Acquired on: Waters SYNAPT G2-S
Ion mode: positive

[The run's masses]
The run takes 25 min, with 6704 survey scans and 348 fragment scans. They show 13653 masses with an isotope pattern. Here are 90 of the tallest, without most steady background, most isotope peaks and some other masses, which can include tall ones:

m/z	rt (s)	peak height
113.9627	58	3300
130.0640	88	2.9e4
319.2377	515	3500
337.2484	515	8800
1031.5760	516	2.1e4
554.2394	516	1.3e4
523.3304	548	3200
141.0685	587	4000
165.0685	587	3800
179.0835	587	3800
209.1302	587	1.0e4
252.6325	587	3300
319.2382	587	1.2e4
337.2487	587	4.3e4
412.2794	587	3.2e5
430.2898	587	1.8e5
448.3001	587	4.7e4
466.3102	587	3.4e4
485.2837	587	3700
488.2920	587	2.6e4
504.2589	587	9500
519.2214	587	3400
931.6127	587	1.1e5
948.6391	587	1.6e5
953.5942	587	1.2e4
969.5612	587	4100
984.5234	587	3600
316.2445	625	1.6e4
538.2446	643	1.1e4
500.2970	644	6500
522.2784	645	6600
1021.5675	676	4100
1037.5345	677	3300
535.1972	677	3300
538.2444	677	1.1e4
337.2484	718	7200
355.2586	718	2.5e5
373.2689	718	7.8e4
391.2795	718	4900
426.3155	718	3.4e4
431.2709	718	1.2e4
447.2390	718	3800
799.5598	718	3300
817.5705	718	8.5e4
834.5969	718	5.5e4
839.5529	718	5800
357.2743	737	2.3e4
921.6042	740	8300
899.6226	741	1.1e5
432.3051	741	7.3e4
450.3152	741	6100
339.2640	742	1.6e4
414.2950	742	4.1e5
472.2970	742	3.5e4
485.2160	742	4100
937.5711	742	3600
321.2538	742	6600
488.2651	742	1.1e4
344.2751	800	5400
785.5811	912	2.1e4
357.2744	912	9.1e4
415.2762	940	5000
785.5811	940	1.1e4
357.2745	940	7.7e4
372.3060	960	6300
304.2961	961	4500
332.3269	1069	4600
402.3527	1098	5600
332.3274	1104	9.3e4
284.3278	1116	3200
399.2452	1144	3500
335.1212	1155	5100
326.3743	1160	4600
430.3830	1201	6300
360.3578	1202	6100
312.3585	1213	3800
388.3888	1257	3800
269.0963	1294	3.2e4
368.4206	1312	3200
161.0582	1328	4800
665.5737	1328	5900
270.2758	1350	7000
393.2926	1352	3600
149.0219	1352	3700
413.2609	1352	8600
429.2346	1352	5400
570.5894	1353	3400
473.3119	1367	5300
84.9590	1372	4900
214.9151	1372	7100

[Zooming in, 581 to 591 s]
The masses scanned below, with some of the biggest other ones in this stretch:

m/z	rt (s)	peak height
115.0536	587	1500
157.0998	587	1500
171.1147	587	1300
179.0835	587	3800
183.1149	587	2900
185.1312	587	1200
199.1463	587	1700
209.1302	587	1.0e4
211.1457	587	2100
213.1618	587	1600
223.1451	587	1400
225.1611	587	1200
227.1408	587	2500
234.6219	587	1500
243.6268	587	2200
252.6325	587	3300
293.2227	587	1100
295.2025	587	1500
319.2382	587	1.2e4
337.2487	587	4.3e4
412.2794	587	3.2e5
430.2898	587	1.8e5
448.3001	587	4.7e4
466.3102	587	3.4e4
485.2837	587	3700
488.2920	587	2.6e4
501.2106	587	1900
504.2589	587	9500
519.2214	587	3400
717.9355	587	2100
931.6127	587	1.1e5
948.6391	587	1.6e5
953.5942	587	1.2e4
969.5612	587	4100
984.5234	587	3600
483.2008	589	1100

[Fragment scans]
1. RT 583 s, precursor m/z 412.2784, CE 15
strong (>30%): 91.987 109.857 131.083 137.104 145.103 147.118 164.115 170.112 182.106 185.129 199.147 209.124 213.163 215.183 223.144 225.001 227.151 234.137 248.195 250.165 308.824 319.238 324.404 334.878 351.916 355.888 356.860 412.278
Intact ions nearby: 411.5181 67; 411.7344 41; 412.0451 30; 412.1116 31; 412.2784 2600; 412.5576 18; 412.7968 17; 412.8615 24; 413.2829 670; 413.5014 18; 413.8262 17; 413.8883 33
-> Ion formula C26H38NO3+; adduct and structure open. May be an in-source fragment. Much of the strong signal is not assigned to this ion.

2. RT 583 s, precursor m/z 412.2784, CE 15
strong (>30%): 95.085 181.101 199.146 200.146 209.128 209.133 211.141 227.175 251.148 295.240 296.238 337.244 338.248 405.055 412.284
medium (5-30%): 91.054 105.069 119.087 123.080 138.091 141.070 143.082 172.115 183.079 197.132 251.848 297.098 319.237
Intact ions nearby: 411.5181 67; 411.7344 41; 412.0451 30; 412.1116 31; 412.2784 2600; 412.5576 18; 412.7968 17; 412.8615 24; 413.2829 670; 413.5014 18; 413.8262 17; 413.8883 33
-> Ion formula C26H38NO3+; adduct and structure open. May be an in-source fragment.
Assigned peaks:
412.284 precursor
338.248 C23H32NO+ (loss of C3H6O2)
296.238 C21H30N+ (loss of C5H8O3)
295.240 C22H31+ (loss of C4H7NO3)
209.133 C16H17+
199.146 C15H19+
197.132 C15H17+
183.079 C13H11O+
181.101 C14H13+
141.070 C11H9+
138.091 C8H12NO+
123.080 C8H11O+
119.087 C9H11+
105.069 C8H9+
95.085 C7H11+
91.054 C7H7+

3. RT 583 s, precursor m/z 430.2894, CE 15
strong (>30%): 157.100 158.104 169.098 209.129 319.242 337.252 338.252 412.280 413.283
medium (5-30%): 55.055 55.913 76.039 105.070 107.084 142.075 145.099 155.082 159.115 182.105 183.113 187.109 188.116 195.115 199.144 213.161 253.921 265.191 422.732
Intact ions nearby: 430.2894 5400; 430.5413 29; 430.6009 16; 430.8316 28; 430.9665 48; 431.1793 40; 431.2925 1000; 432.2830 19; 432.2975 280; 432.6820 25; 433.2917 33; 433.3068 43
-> [M+H-2H2O]+ of C26H43NO6; a weak lead is glycocholic acid, CC(CCC(=O)NCC(=O)O)C1CCC2C3C(O)CC4CC(O)CCC4(C)C3CC(O)C12C or something close to it. Another ion of the same compound would help confirm this.
Assigned peaks:
412.280 C26H38NO3+ (loss of H2O)
337.252 C24H33O+ (loss of C2H7NO3)
319.242 C24H31+
265.191 C20H25+ (loss of C6H15NO4)
213.161 C16H21+
209.129 C16H17+
195.115 C15H15+
187.109 C13H15O+
159.115 C12H15+
157.100 C12H13+
145.099 C11H13+
107.084 C8H11+
105.070 C8H9+
76.039 C2H6NO2+
55.055 C4H7+

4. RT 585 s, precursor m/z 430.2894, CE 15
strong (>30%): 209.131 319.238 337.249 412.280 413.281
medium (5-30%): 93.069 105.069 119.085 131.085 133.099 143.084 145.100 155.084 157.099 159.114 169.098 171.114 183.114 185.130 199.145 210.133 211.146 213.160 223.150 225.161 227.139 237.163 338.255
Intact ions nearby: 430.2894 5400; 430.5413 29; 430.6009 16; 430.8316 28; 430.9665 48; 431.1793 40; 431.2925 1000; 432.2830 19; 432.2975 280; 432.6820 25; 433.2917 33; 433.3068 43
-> Likely glycocholic acid, CC(CCC(=O)NCC(=O)O)C1CCC2C3C(O)CC4CC(O)CCC4(C)C3CC(O)C12C (C26H43NO6, [M+H-2H2O]+).
Structure candidates for C26H43NO6 [M+H-2H2O]+, most likely first:
glycocholic acid, CC(CCC(=O)NCC(=O)O)C1CCC2C3C(O)CC4CC(O)CCC4(C)C3CC(O)C12C, p=0.84
something else, p=0.16
Assigned peaks:
412.280 C26H38NO3+ (loss of H2O)
337.249 C24H33O+ (loss of C2H7NO3)
319.238 C24H31+
237.163 C18H21+ (loss of C8H19NO4)
225.161 C17H21+
211.146 C16H19+
209.131 C16H17+
199.145 C15H19+
185.130 C14H17+
183.114 C14H15+
171.114 C13H15+
159.114 C12H15+
157.099 C12H13+
155.084 C12H11+
145.100 C11H13+
143.084 C11H11+
133.099 C10H13+
131.085 C10H11+
119.085 C9H11+
105.069 C8H9+
93.069 C7H9+

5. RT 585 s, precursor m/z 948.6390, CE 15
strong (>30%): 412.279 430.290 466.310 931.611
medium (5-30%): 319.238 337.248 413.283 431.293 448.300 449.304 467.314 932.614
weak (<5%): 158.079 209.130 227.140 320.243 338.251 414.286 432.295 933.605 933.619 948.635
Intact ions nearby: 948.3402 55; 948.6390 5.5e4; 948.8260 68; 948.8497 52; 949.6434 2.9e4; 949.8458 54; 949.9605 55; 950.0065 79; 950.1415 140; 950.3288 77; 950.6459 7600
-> Comes out with scan 4, and the two masses fit one molecule, C26H43NO6, as [M+H-2H2O]+ there and [2M+NH4]+ here. Likely glycocholic acid, CC(CCC(=O)NCC(=O)O)C1CCC2C3C(O)CC4CC(O)CCC4(C)C3CC(O)C12C (C26H43NO6, [2M+NH4]+). Another ion of the same compound would help confirm this.
Assigned peaks:
932.614 C51H86N3O12+ (loss of CH4)

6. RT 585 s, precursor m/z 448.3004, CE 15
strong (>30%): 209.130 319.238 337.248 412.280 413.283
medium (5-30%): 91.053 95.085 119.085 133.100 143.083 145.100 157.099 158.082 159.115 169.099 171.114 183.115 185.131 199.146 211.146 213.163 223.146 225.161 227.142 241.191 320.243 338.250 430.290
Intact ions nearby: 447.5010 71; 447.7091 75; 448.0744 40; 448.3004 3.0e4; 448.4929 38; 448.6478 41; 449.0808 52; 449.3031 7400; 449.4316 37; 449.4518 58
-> Elutes with scan 4, and the two masses fit one molecule, C26H43NO6, as [M+H-2H2O]+ there and [M+H-H2O]+ here. Tentatively glycocholic acid, CC(CCC(=O)NCC(=O)O)C1CCC2C3C(O)CC4CC(O)CCC4(C)C3CC(O)C12C (C26H43NO6, [M+H-H2O]+).
Structure candidates for C26H43NO6 [M+H-H2O]+, most likely first:
glycocholic acid, CC(CCC(=O)NCC(=O)O)C1CCC2C3C(O)CC4CC(O)CCC4(C)C3CC(O)C12C, p=0.59
CC(CCC(=O)NCC(=O)O)C1CCC2C3(O)CCC4CC(O)CCC4(C)C3CC(O)C12C, p=0.05
something else, p=0.36
Assigned peaks:
430.290 C26H40NO4+ (loss of H2O)
412.280 C26H38NO3+ (loss of 2 H2O)
337.248 C24H33O+
319.238 C24H31+
241.191 C18H25+
227.142 C16H19O+
225.161 C17H21+
223.146 C17H19+
213.163 C16H21+
211.146 C16H19+
209.130 C16H17+
199.146 C15H19+
185.131 C14H17+
183.115 C14H15+
169.099 C13H13+
159.115 C12H15+
158.082 C7H12NO3+
157.099 C12H13+
145.100 C11H13+
143.083 C11H11+
133.100 C10H13+
119.085 C9H11+
95.085 C7H11+
91.053 C7H7+

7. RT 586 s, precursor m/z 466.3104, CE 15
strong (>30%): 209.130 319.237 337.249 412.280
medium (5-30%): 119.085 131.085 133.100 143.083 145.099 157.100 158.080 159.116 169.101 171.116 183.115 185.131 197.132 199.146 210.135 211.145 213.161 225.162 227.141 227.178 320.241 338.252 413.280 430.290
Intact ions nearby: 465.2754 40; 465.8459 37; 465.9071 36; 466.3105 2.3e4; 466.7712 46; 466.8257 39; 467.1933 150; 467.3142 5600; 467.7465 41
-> Appears at about the same time as scan 4, and the two masses fit one molecule, C26H43NO6, as [M+H-2H2O]+ there and [M+H]+ here. Likely glycocholic acid, CC(CCC(=O)NCC(=O)O)C1CCC2C3C(O)CC4CC(O)CCC4(C)C3CC(O)C12C (C26H43NO6, [M+H]+). Class: Steroids and steroid derivatives.
Structure candidates for C26H43NO6 [M+H]+, most likely first:
glycocholic acid, CC(CCC(=O)NCC(=O)O)C1CCC2C3C(O)CC4CC(O)CCC4(C)C3CC(O)C12C, p=0.88
something else, p=0.12
Assigned peaks:
430.290 C26H40NO4+ (loss of 2 H2O)
337.249 C24H33O+
319.237 C24H31+
227.178 C17H23+
227.141 C16H19O+
225.162 C17H21+
213.161 C16H21+
211.145 C16H19+
209.130 C16H17+
199.146 C15H19+
197.132 C15H17+
185.131 C14H17+
183.115 C14H15+
171.116 C13H15+
169.101 C13H13+
159.116 C12H15+
158.080 C7H12NO3+ (*C(C)CCC(=O)NCC(=O)O)
157.100 C12H13+
145.099 C11H13+
143.083 C11H11+
133.100 C10H13+
131.085 C10H11+
119.085 C9H11+

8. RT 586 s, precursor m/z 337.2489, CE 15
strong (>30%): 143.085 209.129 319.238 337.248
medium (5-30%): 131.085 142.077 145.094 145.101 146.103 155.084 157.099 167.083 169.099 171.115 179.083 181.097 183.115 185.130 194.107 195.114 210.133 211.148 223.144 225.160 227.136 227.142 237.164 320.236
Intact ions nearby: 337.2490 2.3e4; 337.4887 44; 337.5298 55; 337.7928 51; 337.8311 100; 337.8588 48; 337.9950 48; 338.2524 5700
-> Appears at about the same time as scan 4, whose fragments include this mass, so it may be a piece formed before the scan. Going by this scan only: Ion formula probably C24H33O+.
Assigned peaks:
337.248 precursor
319.238 C24H31+ (loss of H2O)
237.164 C18H21+ (loss of C6H12O)
227.142 C16H19O+ (loss of C8H14)
211.148 C16H19+ (loss of C8H14O)
209.129 C16H17+ (loss of C8H16O)
185.130 C14H17+ (loss of C10H16O)
183.115 C14H15+ (loss of C10H18O)
179.083 C14H11+ (loss of C10H22O)
171.115 C13H15+ (loss of C11H18O)
169.099 C13H13+ (loss of C11H20O)
167.083 C13H11+ (loss of C11H22O)
155.084 C12H11+ (loss of C12H22O)
145.101 C11H13+ (loss of C13H20O)
143.085 C11H11+ (loss of C13H22O)
131.085 C10H11+

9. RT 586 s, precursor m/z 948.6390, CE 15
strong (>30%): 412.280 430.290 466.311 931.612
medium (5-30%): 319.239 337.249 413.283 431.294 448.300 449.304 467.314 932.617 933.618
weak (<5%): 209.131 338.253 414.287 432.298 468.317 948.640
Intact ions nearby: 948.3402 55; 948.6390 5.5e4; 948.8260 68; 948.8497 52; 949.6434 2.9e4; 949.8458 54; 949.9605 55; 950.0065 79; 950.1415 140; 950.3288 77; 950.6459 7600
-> Elutes with scan 4, and together they fit one molecule, C26H43NO6, as [M+H-2H2O]+ there and [2M+NH4]+ here. Tentatively glycocholic acid, CC(CCC(=O)NCC(=O)O)C1CCC2C3C(O)CC4CC(O)CCC4(C)C3CC(O)C12C (C26H43NO6, [2M+NH4]+). Another ion of the same compound would help confirm this.
Assigned peaks:
948.640 precursor
932.617 C51H86N3O12+ (loss of CH4)
931.612 C52H87N2O12+ (loss of NH3)

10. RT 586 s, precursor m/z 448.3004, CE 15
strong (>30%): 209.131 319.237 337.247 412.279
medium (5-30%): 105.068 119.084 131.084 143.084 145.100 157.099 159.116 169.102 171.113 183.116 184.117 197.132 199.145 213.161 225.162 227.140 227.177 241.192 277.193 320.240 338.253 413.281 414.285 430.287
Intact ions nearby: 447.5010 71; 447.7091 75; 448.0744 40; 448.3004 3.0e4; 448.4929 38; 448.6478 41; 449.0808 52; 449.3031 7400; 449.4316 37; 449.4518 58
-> Appears at about the same time as scan 4, and together they fit one molecule, C26H43NO6, as [M+H-2H2O]+ there and [M+H-H2O]+ here. Tentatively glycocholic acid, CC(CCC(=O)NCC(=O)O)C1CCC2C3C(O)CC4CC(O)CCC4(C)C3CC(O)C12C (C26H43NO6, [M+H-H2O]+).
Structure candidates for C26H43NO6 [M+H-H2O]+, most likely first:
glycocholic acid, CC(CCC(=O)NCC(=O)O)C1CCC2C3C(O)CC4CC(O)CCC4(C)C3CC(O)C12C, p=0.59
CC(CCC(=O)NCC(=O)O)C1CCC2C3(O)CCC4CC(O)CCC4(C)C3CC(O)C12C, p=0.05
something else, p=0.36
Assigned peaks:
412.279 C26H38NO3+ (loss of 2 H2O)
319.237 C24H31+
241.192 C18H25+
227.177 C17H23+
227.140 C16H19O+
225.162 C17H21+
213.161 C16H21+
209.131 C16H17+
199.145 C15H19+
197.132 C15H17+
183.116 C14H15+
169.102 C13H13+
159.116 C12H15+
157.099 C12H13+
145.100 C11H13+
143.084 C11H11+
131.084 C10H11+
119.084 C9H11+
105.068 C8H9+

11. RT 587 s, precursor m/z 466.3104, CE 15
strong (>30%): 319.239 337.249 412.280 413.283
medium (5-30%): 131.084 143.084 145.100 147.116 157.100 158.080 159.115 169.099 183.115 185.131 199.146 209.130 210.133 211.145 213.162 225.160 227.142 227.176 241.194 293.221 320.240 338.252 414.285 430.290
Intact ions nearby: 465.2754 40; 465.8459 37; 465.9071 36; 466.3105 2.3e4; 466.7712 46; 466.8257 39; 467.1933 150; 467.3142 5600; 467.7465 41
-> Elutes with scan 4, and the two masses fit one molecule, C26H43NO6, as [M+H-2H2O]+ there and [M+H]+ here. Likely glycocholic acid, CC(CCC(=O)NCC(=O)O)C1CCC2C3C(O)CC4CC(O)CCC4(C)C3CC(O)C12C (C26H43NO6, [M+H]+). This scan alone may not settle the call.
Structure candidates for C26H43NO6 [M+H]+, most likely first:
glycocholic acid, CC(CCC(=O)NCC(=O)O)C1CCC2C3C(O)CC4CC(O)CCC4(C)C3CC(O)C12C, p=0.83
something else, p=0.17
Assigned peaks:
430.290 C26H40NO4+ (loss of 2 H2O)
337.249 C24H33O+
319.239 C24H31+
241.194 C18H25+
227.142 C16H19O+
225.160 C17H21+
213.162 C16H21+
211.145 C16H19+
209.130 C16H17+
199.146 C15H19+
185.131 C14H17+
183.115 C14H15+
169.099 C13H13+
159.115 C12H15+
158.080 C7H12NO3+ (*C(C)CCC(=O)NCC(=O)O)
157.100 C12H13+
147.116 C11H15+
145.100 C11H13+
143.084 C11H11+
131.084 C10H11+

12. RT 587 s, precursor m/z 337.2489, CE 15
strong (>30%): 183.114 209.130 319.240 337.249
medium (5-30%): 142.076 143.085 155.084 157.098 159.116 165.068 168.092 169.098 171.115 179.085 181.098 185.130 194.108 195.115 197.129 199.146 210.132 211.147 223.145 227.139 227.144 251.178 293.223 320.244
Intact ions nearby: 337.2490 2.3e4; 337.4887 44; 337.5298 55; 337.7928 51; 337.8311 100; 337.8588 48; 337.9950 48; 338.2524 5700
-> Appears at about the same time as scan 4, which has this ion among its fragments, so it may be a piece formed before the scan. From this scan alone: Ion formula probably C24H33O+.
Assigned peaks:
337.249 precursor
319.240 C24H31+ (loss of H2O)
293.223 C22H29+ (loss of C2H4O)
251.178 C19H23+ (loss of C5H10O)
227.144 C16H19O+ (loss of C8H14)
223.145 C17H19+ (loss of C7H14O)
211.147 C16H19+ (loss of C8H14O)
209.130 C16H17+ (loss of C8H16O)
199.146 C15H19+ (loss of C9H14O)
197.129 C15H17+ (loss of C9H16O)
195.115 C15H15+ (loss of C9H18O)
185.130 C14H17+ (loss of C10H16O)
183.114 C14H15+ (loss of C10H18O)
179.085 C14H11+ (loss of C10H22O)
171.115 C13H15+ (loss of C11H18O)
165.068 C13H9+ (loss of C11H24O)
159.116 C12H15+ (loss of C12H18O)
155.084 C12H11+ (loss of C12H22O)
143.085 C11H11+ (loss of C13H22O)

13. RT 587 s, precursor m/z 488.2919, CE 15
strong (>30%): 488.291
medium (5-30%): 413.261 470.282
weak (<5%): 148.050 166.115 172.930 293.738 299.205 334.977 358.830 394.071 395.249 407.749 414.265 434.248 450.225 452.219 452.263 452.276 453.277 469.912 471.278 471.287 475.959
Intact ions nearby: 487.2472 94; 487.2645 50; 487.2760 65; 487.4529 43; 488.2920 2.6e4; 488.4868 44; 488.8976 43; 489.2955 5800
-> [M+Na]+ of C26H43NO6; probably glycocholic acid, CC(CCC(=O)NCC(=O)O)C1CCC2C3C(O)CC4CC(O)CCC4(C)C3CC(O)C12C or a near isomer. Class: Steroids and steroid derivatives. This scan alone may not settle the call.
Structure candidates for C26H43NO6 [M+Na]+, most likely first:
glycocholic acid, CC(CCC(=O)NCC(=O)O)C1CCC2C3C(O)CC4CC(O)CCC4(C)C3CC(O)C12C, p=0.35
CC(CCC(=O)NCC(=O)O)C1CCC2C3CC(O)C4CC(O)CCC4(C)C3CC(O)C12C, p=0.10
CC(CCC(=O)NCC(=O)O)C1CCC2C3(O)CCC4CC(O)CCC4(C)C3CC(O)C12C, p=0.04
something else, p=0.51
Assigned peaks:
488.291 precursor
470.282 C26H41NNaO5+ (loss of H2O)
413.261 C24H38NaO4+ (loss of C2H5NO2)

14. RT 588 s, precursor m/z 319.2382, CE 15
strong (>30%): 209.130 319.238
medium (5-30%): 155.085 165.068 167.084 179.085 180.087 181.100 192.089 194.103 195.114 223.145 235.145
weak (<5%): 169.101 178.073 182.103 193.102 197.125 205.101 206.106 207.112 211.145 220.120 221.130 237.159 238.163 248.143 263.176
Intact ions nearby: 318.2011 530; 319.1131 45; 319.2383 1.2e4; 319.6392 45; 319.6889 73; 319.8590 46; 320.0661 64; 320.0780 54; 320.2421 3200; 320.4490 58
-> Comes out with scan 4, which has this ion among its fragments, so it may be a piece broken off in the ion source. Going by this scan only: Ranked ion formulas (unconfirmed): C19H31N2O2+, score 0.36.

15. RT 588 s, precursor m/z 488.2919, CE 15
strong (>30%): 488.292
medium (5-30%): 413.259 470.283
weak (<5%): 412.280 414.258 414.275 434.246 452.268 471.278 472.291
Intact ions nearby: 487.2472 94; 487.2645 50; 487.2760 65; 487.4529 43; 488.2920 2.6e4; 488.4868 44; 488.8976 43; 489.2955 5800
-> [M+Na]+ of C26H43NO6; probably glycocholic acid, CC(CCC(=O)NCC(=O)O)C1CCC2C3C(O)CC4CC(O)CCC4(C)C3CC(O)C12C or a near isomer.

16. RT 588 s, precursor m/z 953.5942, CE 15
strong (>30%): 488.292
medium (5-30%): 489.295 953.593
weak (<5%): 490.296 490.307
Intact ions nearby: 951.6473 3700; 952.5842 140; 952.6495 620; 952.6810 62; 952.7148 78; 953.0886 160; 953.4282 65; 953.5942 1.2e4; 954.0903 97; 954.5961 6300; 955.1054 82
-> Appears at about the same time as scan 4, and together they fit one molecule, C26H43NO6, as [M+H-2H2O]+ there and [2M+Na]+ here. That would make the ion C52H86N2NaO12+.

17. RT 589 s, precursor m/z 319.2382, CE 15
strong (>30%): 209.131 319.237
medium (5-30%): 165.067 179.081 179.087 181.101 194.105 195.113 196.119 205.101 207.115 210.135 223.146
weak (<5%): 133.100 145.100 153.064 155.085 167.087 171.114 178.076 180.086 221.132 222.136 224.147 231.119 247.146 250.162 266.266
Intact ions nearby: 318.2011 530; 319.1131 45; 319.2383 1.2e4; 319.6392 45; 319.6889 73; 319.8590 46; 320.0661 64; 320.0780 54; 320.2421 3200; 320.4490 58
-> Elutes with scan 4, which has this ion among its fragments, so it may be a piece broken off in the ion source. From this scan alone: Ranked ion formulas (unconfirmed): C19H31N2O2+, score 0.27.

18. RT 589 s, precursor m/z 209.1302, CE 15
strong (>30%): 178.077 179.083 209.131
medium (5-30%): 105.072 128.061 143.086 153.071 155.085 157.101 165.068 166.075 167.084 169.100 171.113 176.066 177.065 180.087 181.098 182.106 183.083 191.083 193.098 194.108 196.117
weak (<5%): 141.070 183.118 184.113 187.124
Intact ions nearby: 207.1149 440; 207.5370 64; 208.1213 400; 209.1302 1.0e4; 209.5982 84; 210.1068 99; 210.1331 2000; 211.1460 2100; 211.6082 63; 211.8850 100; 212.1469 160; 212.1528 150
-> Appears at about the same time as scan 4, whose fragments include this mass, so it may be a piece broken off in the ion source. Without that clue: Ion formula C16H17+; adduct and structure open. May be an in-source fragment.
Assigned peaks:
209.131 precursor
179.083 C14H11+ (loss of C2H6)
169.100 C13H13+ (loss of C3H4)
167.084 C13H11+ (loss of C3H6)
165.068 C13H9+ (loss of C3H8)
157.101 C12H13+ (loss of C4H4)
155.085 C12H11+ (loss of C4H6)
153.071 C12H9+ (loss of C4H8)
143.086 C11H11+ (loss of C5H6)
141.070 C11H9+ (loss of C5H8)

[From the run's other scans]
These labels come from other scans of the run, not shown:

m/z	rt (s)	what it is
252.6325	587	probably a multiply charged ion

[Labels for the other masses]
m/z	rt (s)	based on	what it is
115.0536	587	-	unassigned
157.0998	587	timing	probably an in-source fragment of the molecule that gives 466.3102 (likely glycocholic acid)
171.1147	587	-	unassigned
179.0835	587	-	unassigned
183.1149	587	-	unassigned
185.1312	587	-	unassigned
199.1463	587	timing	probably an in-source fragment of the molecule that gives 466.3102 (likely glycocholic acid)
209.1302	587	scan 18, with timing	C16H17+, probably an in-source fragment of the molecule that gives 466.3102 (likely glycocholic acid)
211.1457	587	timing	probably an in-source fragment of the molecule that gives 466.3102 (likely glycocholic acid)
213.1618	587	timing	probably an in-source fragment of the molecule that gives 466.3102 (likely glycocholic acid)
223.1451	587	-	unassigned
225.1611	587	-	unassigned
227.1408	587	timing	probably an in-source fragment of the molecule that gives 466.3102 (likely glycocholic acid)
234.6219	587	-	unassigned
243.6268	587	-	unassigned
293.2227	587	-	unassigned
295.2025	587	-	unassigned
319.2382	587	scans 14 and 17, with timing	probably an in-source fragment of the molecule that gives 466.3102 (likely glycocholic acid)
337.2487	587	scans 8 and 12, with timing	C24H33O+, probably an in-source fragment of the molecule that gives 466.3102 (likely glycocholic acid)
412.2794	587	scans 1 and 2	probably C26H38NO3+ (the spectrum may be mixed)
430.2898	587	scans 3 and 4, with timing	probably [M+H-2H2O]+ of the molecule that gives 466.3102 (likely glycocholic acid)
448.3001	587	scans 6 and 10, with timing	probably [M+H-H2O]+ of the molecule that gives 466.3102 (likely glycocholic acid)
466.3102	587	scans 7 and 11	likely glycocholic acid, C26H43NO6 [M+H]+
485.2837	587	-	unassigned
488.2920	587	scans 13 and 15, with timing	probably [M+Na]+ of the molecule that gives 466.3102 (likely glycocholic acid)
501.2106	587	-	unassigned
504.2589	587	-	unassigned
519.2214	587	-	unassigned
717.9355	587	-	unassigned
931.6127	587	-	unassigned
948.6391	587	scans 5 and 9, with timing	probably [2M+NH4]+ of the molecule that gives 466.3102 (likely glycocholic acid)
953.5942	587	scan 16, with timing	probably [2M+Na]+ of the molecule that gives 466.3102 (likely glycocholic acid)
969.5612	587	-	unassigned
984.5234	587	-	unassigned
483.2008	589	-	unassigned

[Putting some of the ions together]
- At 587 s, 14 masses probably come from one molecule, likely glycocholic acid (C26H43NO6): 466.3102 [M+H]+, 488.2920 [M+Na]+, 448.3001 [M+H-H2O]+, 430.2898 [M+H-2H2O]+, 953.5942 [2M+Na]+, 948.6391 [2M+NH4]+, 157.0998 fragment, 199.1463 fragment, 209.1302 fragment, 211.1457 fragment, 213.1618 fragment, 227.1408 fragment, 319.2382 fragment and 337.2487 fragment.